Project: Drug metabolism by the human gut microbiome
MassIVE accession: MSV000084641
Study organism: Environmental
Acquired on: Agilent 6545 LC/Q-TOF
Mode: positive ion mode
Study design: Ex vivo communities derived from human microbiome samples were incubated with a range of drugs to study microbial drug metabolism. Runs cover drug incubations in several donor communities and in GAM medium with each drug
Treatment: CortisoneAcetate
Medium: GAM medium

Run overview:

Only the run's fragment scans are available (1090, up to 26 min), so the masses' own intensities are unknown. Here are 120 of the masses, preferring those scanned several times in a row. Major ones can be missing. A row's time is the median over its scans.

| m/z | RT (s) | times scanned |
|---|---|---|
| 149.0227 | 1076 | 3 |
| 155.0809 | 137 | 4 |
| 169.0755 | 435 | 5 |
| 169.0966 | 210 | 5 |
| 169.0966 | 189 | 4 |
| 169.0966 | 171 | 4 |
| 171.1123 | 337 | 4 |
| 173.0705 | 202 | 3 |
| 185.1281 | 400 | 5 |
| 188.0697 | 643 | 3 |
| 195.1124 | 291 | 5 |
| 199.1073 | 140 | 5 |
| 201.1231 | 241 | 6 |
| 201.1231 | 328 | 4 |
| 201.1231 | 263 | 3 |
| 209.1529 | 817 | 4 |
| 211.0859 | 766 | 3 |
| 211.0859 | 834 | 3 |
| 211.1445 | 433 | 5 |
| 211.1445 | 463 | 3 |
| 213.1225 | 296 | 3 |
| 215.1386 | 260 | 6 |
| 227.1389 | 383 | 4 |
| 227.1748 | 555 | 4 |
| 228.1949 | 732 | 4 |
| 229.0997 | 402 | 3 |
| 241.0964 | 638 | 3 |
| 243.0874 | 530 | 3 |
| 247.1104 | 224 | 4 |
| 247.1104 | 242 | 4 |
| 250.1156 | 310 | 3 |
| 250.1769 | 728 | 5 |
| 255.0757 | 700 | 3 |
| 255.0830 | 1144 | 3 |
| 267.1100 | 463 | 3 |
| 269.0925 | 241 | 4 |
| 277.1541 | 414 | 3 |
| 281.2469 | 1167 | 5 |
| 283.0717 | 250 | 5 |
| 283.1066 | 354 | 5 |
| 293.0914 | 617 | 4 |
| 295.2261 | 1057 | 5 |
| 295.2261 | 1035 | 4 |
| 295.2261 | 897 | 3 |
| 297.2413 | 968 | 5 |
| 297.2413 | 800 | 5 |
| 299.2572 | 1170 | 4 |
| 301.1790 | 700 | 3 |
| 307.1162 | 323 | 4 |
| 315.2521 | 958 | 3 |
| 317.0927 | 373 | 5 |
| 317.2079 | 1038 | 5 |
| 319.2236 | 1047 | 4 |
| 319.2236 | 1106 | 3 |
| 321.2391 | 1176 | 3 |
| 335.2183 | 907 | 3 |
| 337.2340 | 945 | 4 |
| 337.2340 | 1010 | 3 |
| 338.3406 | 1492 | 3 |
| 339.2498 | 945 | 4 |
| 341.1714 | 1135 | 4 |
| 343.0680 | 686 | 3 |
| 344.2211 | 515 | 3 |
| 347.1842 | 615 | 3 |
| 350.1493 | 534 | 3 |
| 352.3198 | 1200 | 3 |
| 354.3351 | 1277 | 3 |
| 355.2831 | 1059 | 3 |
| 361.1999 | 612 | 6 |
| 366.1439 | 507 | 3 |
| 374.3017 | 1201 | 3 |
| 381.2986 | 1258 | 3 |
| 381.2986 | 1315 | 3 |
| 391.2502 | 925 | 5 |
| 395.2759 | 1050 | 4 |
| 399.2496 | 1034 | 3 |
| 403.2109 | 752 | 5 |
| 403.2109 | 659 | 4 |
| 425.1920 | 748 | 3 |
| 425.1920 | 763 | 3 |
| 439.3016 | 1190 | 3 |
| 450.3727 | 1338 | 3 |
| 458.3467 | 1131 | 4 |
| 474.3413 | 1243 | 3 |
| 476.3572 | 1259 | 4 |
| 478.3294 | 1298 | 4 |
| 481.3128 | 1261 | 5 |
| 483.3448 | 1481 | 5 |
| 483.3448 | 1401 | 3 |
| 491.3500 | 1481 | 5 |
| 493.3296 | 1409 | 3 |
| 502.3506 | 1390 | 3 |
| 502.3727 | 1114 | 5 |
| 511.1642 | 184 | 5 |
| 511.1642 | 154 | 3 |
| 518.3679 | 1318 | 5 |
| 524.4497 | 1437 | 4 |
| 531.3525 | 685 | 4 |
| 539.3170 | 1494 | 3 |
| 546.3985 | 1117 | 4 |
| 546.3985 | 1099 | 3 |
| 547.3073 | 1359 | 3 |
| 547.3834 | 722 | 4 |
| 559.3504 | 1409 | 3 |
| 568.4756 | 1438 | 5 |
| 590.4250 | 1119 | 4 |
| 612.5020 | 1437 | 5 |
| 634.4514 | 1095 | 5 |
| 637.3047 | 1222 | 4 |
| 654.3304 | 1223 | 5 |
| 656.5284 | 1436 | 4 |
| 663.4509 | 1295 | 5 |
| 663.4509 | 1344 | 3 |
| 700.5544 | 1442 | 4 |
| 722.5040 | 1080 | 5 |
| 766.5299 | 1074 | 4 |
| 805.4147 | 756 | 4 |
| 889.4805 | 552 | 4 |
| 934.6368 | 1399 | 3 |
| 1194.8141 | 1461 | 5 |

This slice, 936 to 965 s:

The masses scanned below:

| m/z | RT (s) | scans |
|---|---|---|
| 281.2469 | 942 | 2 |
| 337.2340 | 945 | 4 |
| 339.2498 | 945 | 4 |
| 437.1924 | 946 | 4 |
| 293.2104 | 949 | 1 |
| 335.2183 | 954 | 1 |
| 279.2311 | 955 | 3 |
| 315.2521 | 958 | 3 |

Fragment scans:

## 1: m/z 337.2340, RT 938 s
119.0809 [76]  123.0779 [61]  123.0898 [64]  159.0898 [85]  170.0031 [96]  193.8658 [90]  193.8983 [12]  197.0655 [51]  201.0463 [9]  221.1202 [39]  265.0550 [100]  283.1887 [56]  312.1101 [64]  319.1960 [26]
Ion formula probably C18H34NaO4+. Another ion of the same compound would help confirm this. Much of the strong signal is not assigned to this ion.

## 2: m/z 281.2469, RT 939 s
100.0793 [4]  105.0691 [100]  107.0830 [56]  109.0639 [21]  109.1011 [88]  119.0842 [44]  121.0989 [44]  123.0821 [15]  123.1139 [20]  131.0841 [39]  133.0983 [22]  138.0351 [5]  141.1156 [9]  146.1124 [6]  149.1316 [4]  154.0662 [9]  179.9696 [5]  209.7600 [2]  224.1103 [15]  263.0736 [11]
C18H33O2+; most likely C18H32O2 as [M+H]+. No structure assigned. A better scan would help confirm this.
Fragment ions: m/z 131.0841 C10H11+ | m/z 119.0842 C9H11+ | m/z 109.1011 C8H13+ | m/z 109.0639 C7H9O+ | m/z 105.0691 C8H9+

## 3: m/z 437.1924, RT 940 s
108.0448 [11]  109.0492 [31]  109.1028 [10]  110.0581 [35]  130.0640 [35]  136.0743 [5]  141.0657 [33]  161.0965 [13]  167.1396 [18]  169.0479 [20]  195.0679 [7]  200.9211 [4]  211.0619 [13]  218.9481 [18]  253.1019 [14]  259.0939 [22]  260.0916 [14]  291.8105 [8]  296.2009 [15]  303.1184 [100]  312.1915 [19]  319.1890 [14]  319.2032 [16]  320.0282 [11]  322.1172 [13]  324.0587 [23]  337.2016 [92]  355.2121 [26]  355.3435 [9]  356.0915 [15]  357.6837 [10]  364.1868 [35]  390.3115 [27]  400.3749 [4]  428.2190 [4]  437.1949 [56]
Tentative formulas, best first: C22H30KN4O3+ 0.61. Top candidate: [M+K]+ of C22H30N4O3. Under C22H30KN4O3+: peaks explained: 355.2121 C20H27N4O2+, 303.1184 C13H20KN4O2+, 296.2009 C20H26NO+, 259.0939 C11H16KN4O+, 211.0619 C11H12KN2+, 169.0479 C4H10KN4O+, 136.0743 C8H10NO+, 130.0640 C9H8N+, 109.0492 C4H5N4+, 108.0448 C6H6NO+. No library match.

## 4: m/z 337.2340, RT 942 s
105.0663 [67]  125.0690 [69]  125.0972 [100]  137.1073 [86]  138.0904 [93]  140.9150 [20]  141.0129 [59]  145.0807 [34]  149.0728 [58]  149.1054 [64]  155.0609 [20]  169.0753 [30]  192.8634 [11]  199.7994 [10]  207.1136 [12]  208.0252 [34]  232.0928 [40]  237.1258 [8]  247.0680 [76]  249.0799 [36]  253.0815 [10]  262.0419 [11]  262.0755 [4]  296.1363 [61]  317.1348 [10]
Ion formula probably C18H34NaO4+. Another ion of the same compound would help confirm this. Much of the strong signal is not assigned to this ion.

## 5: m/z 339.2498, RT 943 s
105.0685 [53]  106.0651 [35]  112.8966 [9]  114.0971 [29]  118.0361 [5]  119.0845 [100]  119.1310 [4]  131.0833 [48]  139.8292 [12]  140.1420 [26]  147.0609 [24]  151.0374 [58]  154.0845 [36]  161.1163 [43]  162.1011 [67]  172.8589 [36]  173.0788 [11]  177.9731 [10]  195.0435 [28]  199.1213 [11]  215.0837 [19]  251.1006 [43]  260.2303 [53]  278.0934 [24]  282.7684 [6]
By mass alone: 140.1420 C9H18N+, 119.0845 C9H11+, 106.0651 C7H8N+. No confident formula. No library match.

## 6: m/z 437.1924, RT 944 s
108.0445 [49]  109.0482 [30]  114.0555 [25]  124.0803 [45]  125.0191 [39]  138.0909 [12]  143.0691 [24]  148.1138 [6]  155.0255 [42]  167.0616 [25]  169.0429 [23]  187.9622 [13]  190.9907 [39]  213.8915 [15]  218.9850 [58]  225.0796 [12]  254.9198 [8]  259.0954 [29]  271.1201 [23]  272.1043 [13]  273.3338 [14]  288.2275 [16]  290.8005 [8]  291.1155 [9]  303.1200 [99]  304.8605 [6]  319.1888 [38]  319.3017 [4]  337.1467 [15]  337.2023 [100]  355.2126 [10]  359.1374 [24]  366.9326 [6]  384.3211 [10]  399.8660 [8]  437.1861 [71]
By mass alone: 114.0555 C5H8NO2+, 109.0482 C3H9O4+, 108.0445 C6H6NO+. No confident formula. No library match.

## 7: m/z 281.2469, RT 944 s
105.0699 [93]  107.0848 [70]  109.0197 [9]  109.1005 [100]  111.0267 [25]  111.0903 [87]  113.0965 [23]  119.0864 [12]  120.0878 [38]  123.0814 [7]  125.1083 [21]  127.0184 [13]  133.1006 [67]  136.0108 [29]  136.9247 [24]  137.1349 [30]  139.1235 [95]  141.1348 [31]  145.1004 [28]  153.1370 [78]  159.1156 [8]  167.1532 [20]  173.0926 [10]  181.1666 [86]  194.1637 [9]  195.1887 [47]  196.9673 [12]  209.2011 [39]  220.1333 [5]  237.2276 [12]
C18H33O2+; most likely C18H32O2 as [M+H]+. No structure assigned.

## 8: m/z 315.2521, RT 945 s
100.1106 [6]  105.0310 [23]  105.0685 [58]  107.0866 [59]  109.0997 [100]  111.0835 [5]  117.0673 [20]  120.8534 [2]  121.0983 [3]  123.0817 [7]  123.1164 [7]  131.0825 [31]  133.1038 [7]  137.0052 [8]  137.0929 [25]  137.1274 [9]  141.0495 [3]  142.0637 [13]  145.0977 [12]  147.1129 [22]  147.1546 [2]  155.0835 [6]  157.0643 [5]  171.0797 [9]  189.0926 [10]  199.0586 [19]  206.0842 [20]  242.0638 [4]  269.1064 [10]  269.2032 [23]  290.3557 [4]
C18H35O4+; most likely C18H34O4 as [M+H]+. No structure assigned.

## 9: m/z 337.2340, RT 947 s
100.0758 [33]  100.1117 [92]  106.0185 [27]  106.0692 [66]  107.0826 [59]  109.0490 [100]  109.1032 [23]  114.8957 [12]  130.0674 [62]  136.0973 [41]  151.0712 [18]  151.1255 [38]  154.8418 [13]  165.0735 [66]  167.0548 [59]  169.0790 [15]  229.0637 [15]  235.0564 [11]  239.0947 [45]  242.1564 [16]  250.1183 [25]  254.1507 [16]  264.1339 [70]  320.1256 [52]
Ion formula probably C18H34NaO4+. Another ion of the same compound would help confirm this. Much of the strong signal is not assigned to this ion.

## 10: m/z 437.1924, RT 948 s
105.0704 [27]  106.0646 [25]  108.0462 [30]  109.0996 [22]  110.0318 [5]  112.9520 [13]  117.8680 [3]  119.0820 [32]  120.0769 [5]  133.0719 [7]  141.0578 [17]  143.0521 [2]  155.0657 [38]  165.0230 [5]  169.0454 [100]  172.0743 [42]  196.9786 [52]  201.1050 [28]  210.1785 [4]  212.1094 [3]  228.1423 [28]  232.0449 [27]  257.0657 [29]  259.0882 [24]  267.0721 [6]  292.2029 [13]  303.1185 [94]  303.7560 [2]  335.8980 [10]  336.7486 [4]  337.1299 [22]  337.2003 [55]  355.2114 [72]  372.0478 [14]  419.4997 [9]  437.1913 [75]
By mass alone: 106.0646 C7H8N+, 105.0704 C8H9+. No confident formula. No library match.

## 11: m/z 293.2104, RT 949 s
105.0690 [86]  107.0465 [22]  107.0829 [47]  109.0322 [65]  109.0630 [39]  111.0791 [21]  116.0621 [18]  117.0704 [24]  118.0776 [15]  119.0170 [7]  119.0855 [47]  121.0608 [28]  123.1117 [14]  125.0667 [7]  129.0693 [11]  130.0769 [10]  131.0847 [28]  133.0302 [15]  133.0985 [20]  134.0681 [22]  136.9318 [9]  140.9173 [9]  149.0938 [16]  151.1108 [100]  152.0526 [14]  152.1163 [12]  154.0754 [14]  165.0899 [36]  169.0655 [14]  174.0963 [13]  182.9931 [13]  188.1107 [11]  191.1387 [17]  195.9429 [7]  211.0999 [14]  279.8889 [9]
Ion formula probably C18H29O3+. Much of the strong signal is not assigned to this ion.

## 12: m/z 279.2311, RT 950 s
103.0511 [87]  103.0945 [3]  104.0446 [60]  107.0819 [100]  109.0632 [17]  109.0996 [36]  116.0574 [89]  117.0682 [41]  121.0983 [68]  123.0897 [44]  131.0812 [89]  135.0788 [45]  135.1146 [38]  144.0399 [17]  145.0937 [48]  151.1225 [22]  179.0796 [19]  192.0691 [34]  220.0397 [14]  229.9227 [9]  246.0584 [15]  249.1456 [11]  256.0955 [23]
Ion formula probably C18H31O2+. Much of the strong signal is not assigned to this ion.

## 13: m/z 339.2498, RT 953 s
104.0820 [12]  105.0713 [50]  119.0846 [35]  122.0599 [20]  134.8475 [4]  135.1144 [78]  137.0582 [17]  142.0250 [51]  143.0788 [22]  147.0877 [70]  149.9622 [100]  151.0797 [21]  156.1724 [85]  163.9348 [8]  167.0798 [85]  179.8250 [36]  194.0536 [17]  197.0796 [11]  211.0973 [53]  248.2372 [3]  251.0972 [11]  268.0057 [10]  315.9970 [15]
By mass alone: 122.0599 C7H8NO+, 119.0846 C9H11+, 104.0820 C3H10N3O+. No confident formula. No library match.

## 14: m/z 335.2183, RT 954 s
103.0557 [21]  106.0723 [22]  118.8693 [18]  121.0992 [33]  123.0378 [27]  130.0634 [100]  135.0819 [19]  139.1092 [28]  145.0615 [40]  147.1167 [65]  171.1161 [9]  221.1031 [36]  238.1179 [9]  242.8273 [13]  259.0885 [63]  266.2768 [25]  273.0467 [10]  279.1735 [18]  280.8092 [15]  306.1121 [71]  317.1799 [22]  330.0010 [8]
No confident formula. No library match.

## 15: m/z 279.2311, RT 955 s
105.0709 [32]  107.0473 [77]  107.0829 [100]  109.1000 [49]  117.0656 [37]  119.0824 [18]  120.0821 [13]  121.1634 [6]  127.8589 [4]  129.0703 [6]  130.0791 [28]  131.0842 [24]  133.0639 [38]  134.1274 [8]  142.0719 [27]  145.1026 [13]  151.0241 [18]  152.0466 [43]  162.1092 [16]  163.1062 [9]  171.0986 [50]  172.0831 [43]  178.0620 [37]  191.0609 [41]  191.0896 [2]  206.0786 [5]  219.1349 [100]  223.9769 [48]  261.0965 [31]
No confident formula. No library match.

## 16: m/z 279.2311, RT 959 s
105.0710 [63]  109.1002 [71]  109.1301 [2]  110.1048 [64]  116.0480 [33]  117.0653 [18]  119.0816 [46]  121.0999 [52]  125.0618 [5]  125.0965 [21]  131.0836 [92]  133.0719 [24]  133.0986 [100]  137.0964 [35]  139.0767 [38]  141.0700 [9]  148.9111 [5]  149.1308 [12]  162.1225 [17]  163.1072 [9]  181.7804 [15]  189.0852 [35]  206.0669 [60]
C18H31O2+; most likely C18H30O2 as [M+H]+. No structure assigned. Much of the strong signal is not assigned to this ion.

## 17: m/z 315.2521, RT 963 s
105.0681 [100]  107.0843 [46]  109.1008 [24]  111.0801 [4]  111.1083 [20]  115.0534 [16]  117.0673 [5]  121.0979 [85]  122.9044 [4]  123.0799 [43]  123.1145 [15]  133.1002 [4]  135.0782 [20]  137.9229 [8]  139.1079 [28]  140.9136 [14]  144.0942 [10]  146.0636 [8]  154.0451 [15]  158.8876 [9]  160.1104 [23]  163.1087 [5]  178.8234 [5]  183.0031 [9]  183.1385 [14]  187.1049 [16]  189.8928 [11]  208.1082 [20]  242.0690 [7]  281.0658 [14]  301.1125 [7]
Ion formula probably C18H35O4+. A better scan would help confirm this. Much of the strong signal is not assigned to this ion.

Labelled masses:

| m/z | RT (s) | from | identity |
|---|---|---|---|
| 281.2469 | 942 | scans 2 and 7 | probably C18H32O2 [M+H]+ |
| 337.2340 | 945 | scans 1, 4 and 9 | tentatively C18H34NaO4+ (the spectrum may be mixed) |
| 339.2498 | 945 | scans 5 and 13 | unlabelled |
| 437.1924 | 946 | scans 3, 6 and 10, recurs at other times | unlabelled (perhaps background, or a peak's tail) |
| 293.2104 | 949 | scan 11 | tentatively C18H29O3+ (the spectrum may be mixed) |
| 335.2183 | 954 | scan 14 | unlabelled |
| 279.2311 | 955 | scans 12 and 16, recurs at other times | probably C18H30O2 [M+H]+ (the spectrum may be mixed) (perhaps background, or a peak's tail) |
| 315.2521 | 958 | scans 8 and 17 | probably C18H34O4 [M+H]+ |